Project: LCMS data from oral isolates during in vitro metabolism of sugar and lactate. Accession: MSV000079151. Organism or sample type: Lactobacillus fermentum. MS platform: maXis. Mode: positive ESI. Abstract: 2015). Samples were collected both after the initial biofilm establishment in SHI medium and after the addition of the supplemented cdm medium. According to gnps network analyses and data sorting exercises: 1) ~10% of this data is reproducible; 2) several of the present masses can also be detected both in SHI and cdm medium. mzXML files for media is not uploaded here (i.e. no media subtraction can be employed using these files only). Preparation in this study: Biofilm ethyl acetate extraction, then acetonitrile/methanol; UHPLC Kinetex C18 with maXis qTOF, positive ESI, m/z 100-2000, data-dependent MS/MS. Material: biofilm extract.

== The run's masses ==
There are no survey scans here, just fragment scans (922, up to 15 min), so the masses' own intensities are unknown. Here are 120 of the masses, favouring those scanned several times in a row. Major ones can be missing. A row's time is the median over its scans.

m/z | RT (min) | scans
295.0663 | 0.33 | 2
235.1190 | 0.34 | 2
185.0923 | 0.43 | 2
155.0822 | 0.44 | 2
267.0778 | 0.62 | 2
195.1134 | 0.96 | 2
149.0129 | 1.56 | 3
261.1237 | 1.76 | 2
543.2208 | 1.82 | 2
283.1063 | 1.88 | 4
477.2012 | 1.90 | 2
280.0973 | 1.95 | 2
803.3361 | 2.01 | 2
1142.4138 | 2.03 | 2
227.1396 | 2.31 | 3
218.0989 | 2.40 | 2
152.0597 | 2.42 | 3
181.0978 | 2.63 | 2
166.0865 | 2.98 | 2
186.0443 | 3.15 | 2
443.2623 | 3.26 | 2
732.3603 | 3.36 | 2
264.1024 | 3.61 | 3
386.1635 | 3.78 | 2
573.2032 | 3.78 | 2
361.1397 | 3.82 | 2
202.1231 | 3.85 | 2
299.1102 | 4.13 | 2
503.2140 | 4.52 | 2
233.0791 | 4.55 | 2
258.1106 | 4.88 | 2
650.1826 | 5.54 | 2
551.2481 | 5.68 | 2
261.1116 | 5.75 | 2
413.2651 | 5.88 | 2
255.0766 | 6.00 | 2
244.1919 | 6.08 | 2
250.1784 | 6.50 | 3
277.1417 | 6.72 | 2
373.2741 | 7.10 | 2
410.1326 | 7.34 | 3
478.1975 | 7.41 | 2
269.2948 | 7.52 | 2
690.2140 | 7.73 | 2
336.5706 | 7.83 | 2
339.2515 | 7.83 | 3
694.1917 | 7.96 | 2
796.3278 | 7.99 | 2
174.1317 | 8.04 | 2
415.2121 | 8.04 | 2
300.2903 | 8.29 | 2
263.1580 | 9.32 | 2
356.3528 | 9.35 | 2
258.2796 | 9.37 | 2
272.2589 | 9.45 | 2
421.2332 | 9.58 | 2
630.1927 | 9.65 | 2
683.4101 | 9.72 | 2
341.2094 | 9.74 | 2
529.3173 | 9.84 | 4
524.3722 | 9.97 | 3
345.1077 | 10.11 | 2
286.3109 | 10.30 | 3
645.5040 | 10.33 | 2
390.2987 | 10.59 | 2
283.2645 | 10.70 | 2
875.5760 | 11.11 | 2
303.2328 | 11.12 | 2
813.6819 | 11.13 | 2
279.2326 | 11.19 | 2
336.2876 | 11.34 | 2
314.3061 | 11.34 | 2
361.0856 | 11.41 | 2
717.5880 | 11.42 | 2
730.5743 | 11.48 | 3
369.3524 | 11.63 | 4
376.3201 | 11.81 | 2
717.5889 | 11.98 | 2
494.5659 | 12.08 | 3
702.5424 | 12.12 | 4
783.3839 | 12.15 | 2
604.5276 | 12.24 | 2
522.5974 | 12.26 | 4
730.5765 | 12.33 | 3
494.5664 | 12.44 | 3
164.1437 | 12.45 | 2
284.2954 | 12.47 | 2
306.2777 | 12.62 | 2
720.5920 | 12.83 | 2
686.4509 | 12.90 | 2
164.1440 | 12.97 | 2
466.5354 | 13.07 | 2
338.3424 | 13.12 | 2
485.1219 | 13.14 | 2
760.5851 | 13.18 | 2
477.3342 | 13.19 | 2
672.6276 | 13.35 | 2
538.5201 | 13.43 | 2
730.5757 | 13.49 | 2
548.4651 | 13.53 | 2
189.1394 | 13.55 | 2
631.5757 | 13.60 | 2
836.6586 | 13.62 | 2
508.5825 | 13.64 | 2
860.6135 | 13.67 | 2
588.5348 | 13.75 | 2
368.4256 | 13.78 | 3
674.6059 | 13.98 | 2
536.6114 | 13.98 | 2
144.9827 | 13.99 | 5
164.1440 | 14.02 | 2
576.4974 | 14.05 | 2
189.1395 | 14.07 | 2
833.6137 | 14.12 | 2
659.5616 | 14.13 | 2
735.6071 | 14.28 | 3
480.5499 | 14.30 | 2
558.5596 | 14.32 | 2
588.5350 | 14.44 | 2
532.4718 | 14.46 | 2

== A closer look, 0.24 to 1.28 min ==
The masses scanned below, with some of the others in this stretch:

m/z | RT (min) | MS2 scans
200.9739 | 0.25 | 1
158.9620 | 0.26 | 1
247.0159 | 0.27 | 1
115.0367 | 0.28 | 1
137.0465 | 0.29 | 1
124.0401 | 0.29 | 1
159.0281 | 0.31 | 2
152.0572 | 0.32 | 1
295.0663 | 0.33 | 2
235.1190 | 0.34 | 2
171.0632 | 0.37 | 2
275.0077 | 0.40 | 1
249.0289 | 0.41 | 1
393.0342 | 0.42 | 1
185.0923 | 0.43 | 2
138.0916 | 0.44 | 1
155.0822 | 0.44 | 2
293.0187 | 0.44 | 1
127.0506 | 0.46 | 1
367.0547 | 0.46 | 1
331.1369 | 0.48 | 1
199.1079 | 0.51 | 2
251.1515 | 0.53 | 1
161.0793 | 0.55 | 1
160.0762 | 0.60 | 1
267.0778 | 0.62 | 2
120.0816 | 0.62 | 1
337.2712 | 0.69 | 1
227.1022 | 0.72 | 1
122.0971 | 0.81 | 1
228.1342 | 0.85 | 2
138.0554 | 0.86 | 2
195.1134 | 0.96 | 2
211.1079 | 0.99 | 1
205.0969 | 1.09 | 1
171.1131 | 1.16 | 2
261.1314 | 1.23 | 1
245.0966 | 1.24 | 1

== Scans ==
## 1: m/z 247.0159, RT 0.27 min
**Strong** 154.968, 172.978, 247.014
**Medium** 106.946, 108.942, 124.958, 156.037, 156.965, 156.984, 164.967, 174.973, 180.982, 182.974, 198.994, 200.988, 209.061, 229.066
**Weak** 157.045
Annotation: Tentative composition C8H9Cl2N4O+. This scan alone may not settle the call. Some main peaks are unassigned, so the spectrum may be mixed.

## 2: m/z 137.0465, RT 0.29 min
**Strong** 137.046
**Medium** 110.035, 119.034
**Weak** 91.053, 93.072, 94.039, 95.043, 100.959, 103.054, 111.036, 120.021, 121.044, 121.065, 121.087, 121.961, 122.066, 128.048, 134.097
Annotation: Likely Hypoxanthine, Oc1ncnc2nc[nH]c12 (C5H4N4O, [M+H]+). (p = 0.77).
Ranked candidates for C5H4N4O [M+H]+: Hypoxanthine, Oc1ncnc2nc[nH]c12 (77%) | Allopurinol, Oc1ncnc2n[nH]cc12 (5%) | none of these (18%)
Assigned peaks: 137.046 = C5H5N4O+ precursor | 119.034 = C5H3N4+ | 110.035 = C4H4N3O+ | 94.039 = C4H4N3+

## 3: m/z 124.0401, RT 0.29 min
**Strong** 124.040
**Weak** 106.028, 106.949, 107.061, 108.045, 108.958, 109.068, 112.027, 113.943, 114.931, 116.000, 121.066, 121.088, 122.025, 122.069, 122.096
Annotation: Ion C6H6NO2+, likely [M+H]+ of C6H5NO2; structure open.

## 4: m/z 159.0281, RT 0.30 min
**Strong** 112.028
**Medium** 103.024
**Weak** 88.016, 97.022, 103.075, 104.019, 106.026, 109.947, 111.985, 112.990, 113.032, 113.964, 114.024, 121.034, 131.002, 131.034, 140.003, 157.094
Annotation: Appears at about the same time as scan 2, and the two masses fit one molecule, C5H4N4O, as [M+H]+ there and [M+Na]+ here. That would make the ion C5H4N4NaO+.

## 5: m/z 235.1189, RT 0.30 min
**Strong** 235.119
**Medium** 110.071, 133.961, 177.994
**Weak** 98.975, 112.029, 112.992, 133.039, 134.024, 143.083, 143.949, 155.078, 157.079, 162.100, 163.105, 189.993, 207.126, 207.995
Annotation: Ion formula C11H15N4O2+; adduct and structure open. This scan alone may not settle the call.

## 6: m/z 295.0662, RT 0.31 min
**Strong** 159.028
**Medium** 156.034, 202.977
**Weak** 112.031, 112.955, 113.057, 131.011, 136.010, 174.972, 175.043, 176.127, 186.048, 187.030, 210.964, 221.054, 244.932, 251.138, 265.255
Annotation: Appears at about the same time as scan 2, and the two masses fit one molecule, C5H4N4O, as [M+H]+ there and [2M+Na]+ here. Likely Hypoxanthine, Oc1ncnc2nc[nH]c12 (C5H4N4O, [2M+Na]+). This ion alone may not settle the call. (p = 0.76)

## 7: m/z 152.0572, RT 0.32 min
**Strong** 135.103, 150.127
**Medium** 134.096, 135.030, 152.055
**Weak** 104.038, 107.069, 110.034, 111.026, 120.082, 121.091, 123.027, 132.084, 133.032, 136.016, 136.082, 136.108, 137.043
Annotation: Ion formula C5H6N5O+; adduct and structure open. Some main peaks are unassigned, so the spectrum may be mixed.

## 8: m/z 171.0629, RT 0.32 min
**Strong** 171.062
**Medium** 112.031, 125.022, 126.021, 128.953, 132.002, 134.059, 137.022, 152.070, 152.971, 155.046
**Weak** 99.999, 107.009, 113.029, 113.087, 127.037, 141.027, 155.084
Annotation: Formula: undetermined. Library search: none.

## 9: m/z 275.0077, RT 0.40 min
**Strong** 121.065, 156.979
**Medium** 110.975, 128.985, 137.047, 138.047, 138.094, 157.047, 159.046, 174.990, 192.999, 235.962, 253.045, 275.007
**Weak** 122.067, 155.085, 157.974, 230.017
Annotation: Reads as metal adduct ion. This scan alone may not settle the call. (p = 0.81)

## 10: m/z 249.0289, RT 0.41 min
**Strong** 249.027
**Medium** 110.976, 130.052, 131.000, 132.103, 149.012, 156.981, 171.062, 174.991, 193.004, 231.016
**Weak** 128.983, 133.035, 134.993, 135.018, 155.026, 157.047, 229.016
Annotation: Precursor loses H2O to 231.016. Candidate ion formulas, none certain: C6H9N4O5S+ 0.08. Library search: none.

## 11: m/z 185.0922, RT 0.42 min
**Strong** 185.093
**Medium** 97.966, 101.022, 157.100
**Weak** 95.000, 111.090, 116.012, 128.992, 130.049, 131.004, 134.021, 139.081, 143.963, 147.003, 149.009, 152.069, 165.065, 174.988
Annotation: Tentative composition C8H13N2O3+.

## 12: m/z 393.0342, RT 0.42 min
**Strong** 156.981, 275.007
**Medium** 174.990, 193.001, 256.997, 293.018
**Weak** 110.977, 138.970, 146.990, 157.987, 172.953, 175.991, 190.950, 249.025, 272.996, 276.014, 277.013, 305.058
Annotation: Candidate ion formulas, none certain: C12H14N2O11P+ 0.17. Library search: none.

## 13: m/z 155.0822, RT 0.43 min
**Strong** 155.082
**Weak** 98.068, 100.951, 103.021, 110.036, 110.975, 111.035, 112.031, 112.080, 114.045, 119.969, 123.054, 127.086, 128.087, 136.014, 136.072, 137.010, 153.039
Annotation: Tentative composition C7H11N2O2+.

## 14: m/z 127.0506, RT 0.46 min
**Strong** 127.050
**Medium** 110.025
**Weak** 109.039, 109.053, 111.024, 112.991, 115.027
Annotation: Tentatively Thymine, Cc1cnc(O)nc1O (C5H6N2O2, [M+H]+). (p = 0.61).
Ranked candidates for C5H6N2O2 [M+H]+: Thymine, Cc1cnc(O)nc1O (61%) | 6-methyl-1H-pyrimidine-2,4-dione, Cc1cc(=O)[nH]c(=O)[nH]1 (3%) | none of these (36%)
Assigned peaks: 127.050 = C5H7N2O2+ precursor | 110.025 = C5H4NO2+ | 109.039 = C5H5N2O+

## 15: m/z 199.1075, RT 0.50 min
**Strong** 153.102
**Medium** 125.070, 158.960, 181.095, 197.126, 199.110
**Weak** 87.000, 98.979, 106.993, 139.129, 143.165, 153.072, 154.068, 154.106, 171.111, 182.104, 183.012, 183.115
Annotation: Ion C9H15N2O3+, likely [M+H]+ of C9H14N2O3; structure open.

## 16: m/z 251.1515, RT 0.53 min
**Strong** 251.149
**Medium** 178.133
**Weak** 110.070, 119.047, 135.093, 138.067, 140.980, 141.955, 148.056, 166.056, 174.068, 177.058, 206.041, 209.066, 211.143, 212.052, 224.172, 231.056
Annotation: Tentative composition C12H19N4O2+. This scan alone may not settle the call.

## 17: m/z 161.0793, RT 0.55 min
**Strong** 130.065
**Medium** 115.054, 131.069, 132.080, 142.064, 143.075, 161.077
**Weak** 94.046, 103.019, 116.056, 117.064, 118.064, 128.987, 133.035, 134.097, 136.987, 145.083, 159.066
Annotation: Ion C10H10NO+, likely [M+H]+ of C10H9NO; structure open. The selected precursor is its M+1 isotope peak. (p = 0.78)

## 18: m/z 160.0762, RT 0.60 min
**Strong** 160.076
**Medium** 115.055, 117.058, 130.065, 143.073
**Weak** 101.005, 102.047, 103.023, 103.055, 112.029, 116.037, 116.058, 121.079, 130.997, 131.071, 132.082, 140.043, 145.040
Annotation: Ion C10H10NO+, likely [M+H]+ of C10H9NO; structure open.

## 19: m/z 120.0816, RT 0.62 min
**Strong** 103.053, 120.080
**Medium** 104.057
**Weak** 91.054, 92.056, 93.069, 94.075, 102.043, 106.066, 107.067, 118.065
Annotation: Ion formula C8H10N+; adduct and structure open. (p = 0.98).
Assigned peaks: 120.080 = C8H10N+ precursor | 106.066 = C7H8N+ | 103.053 = C8H7+ | 93.069 = C7H9+ | 91.054 = C7H7+

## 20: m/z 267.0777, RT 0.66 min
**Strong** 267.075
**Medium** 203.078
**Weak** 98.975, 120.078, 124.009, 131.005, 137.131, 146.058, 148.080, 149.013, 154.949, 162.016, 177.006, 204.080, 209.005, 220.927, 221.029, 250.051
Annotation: Tentative composition C10H16N2NaO3S+. This scan alone may not settle the call. (p = 0.66).
Ranked candidates for C10H16N2O3S [M+Na]+: Cyclo(L-Pro-OMet), C[S+]([O-])CCC1NC(=O)C2CCCN2C1=O (26%) | none of these (74%)
Assigned peaks: 267.075 = C10H16N2NaO3S+ precursor | 250.051 = C10H13NNaO3S+ | 203.078 = C9H12N2NaO2+ | 162.016 = C6H5NNaO3+ | 148.080 = C6H14NOS+ | 120.078 = C6H11NNa+

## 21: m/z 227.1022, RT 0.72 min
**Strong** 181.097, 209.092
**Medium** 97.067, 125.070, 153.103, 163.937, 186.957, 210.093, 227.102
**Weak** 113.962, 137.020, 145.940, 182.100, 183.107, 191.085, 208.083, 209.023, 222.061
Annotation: Tentative composition C10H15N2O4+. (p = 0.62).
Assigned peaks: 209.092 = C10H13N2O3+ | 181.097 = C9H13N2O2+ | 153.103 = C8H13N2O+ | 125.070 = C6H9N2O+

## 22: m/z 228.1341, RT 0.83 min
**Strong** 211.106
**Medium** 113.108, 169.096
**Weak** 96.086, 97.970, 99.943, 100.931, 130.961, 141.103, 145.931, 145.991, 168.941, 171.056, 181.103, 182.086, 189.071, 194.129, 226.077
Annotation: Ion C10H18N3O3+, likely [M+H]+ of C10H17N3O3; structure open. This scan alone may not settle the call. (p = 0.89).
Ranked candidates for C10H17N3O3 [M+H]+: CC(C)CC1NC(=O)C(CC(N)=O)NC1=O (18%) | Cordycedipeptide A, CCC(C)C1NC(=O)C(CC(N)=O)NC1=O (7%) | none of these (75%)
Assigned peaks: 211.106 = C10H15N2O3+ | 169.096 = C8H13N2O2+ | 141.103 = C7H13N2O+ | 113.108 = C6H13N2+

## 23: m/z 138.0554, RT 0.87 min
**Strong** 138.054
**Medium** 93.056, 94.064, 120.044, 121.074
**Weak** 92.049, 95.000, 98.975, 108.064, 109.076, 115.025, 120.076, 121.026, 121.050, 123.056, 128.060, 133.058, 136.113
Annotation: Ion formula C7H8NO2+; adduct and structure open.

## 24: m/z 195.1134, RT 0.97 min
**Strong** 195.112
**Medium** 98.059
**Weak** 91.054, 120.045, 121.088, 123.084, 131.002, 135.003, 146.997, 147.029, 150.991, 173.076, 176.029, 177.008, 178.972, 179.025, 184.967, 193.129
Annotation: Tentative composition C10H15N2O2+.

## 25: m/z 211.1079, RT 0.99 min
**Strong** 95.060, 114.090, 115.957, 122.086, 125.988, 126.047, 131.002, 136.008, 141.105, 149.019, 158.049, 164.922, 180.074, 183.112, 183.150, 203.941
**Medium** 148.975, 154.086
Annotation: Tentative composition C10H15N2O3+. This ion alone may not settle the call.

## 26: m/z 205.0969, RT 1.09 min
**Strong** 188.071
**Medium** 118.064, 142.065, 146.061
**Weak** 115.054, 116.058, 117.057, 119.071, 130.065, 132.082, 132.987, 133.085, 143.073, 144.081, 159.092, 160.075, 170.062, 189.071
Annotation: C11H12N2O2, [M+H]+: Tryptophan or an isomer (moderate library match). NC(Cc1c[nH]c2ccccc12)C(=O)O. Belongs to Organoheterocyclic compounds > Indoles and derivatives.
Assigned peaks: 188.071 = C11H10NO2+ | 159.092 = C10H11N2+ | 146.061 = C9H8NO+ | 144.081 = C10H10N+ | 142.065 = C10H8N+ | 132.082 = C9H10N+ | 130.065 = C9H8N+ | 118.064 = C8H8N+ | 115.054 = C9H7+

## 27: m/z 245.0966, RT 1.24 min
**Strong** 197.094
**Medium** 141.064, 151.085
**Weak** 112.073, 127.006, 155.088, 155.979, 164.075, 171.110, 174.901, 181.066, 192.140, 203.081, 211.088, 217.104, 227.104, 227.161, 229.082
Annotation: Ion formula C10H17N2O3S+; adduct and structure open. This scan alone may not settle the call.

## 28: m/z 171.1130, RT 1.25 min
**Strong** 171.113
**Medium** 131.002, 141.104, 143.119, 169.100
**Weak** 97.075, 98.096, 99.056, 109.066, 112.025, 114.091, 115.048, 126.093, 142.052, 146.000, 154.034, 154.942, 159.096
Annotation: Tentative composition C8H15N2O2+.

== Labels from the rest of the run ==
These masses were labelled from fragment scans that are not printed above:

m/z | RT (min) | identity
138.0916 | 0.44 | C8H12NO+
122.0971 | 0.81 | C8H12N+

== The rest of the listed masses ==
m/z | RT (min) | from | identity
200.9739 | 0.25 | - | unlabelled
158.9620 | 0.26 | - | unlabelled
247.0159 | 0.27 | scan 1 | tentatively C8H9Cl2N4O+ (the spectrum may be mixed)
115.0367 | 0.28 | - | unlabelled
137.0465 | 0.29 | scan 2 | likely Hypoxanthine, C5H4N4O [M+H]+
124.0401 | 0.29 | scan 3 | probably C6H5NO2 [M+H]+
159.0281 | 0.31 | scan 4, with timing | probably [M+Na]+ of the molecule that gives 137.0465 (likely Hypoxanthine)
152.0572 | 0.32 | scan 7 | probably C5H6N5O+ (the spectrum may be mixed)
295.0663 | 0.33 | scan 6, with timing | probably [2M+Na]+ of the molecule that gives 137.0465 (likely Hypoxanthine)
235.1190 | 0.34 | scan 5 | probably C11H15N4O2+
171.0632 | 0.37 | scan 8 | unlabelled
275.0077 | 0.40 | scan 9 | probably a metal adduct ion
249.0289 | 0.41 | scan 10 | unlabelled
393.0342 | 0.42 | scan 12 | unlabelled
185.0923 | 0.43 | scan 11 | tentatively C8H13N2O3+
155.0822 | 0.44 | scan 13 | tentatively C7H11N2O2+
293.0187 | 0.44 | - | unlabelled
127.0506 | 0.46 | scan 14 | tentatively Thymine, C5H6N2O2 [M+H]+
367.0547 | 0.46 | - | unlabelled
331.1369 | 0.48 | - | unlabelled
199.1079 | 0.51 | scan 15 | probably C9H14N2O3 [M+H]+
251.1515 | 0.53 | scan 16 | tentatively C12H19N4O2+
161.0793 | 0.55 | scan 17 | perhaps an isotope peak of C10H10NO+
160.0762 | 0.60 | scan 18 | probably C10H9NO [M+H]+
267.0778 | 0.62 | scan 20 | tentatively C10H16N2NaO3S+
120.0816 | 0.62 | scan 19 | C8H10N+
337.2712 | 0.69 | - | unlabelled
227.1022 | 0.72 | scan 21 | tentatively C10H15N2O4+
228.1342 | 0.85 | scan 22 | probably C10H17N3O3 [M+H]+
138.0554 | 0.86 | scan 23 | probably C7H8NO2+
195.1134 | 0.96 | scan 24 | tentatively C10H15N2O2+
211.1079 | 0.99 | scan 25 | tentatively C10H15N2O3+
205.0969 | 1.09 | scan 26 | tentatively Tryptophan or an isomer, C11H12N2O2 [M+H]+
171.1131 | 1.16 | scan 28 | tentatively C8H15N2O2+
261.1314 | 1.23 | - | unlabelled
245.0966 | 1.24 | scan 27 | probably C10H17N2O3S+

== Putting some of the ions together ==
- At 0.29 min, 3 masses probably come from one molecule, likely Hypoxanthine (C5H4N4O): 137.0465 [M+H]+, 159.0281 [M+Na]+ and 295.0663 [2M+Na]+.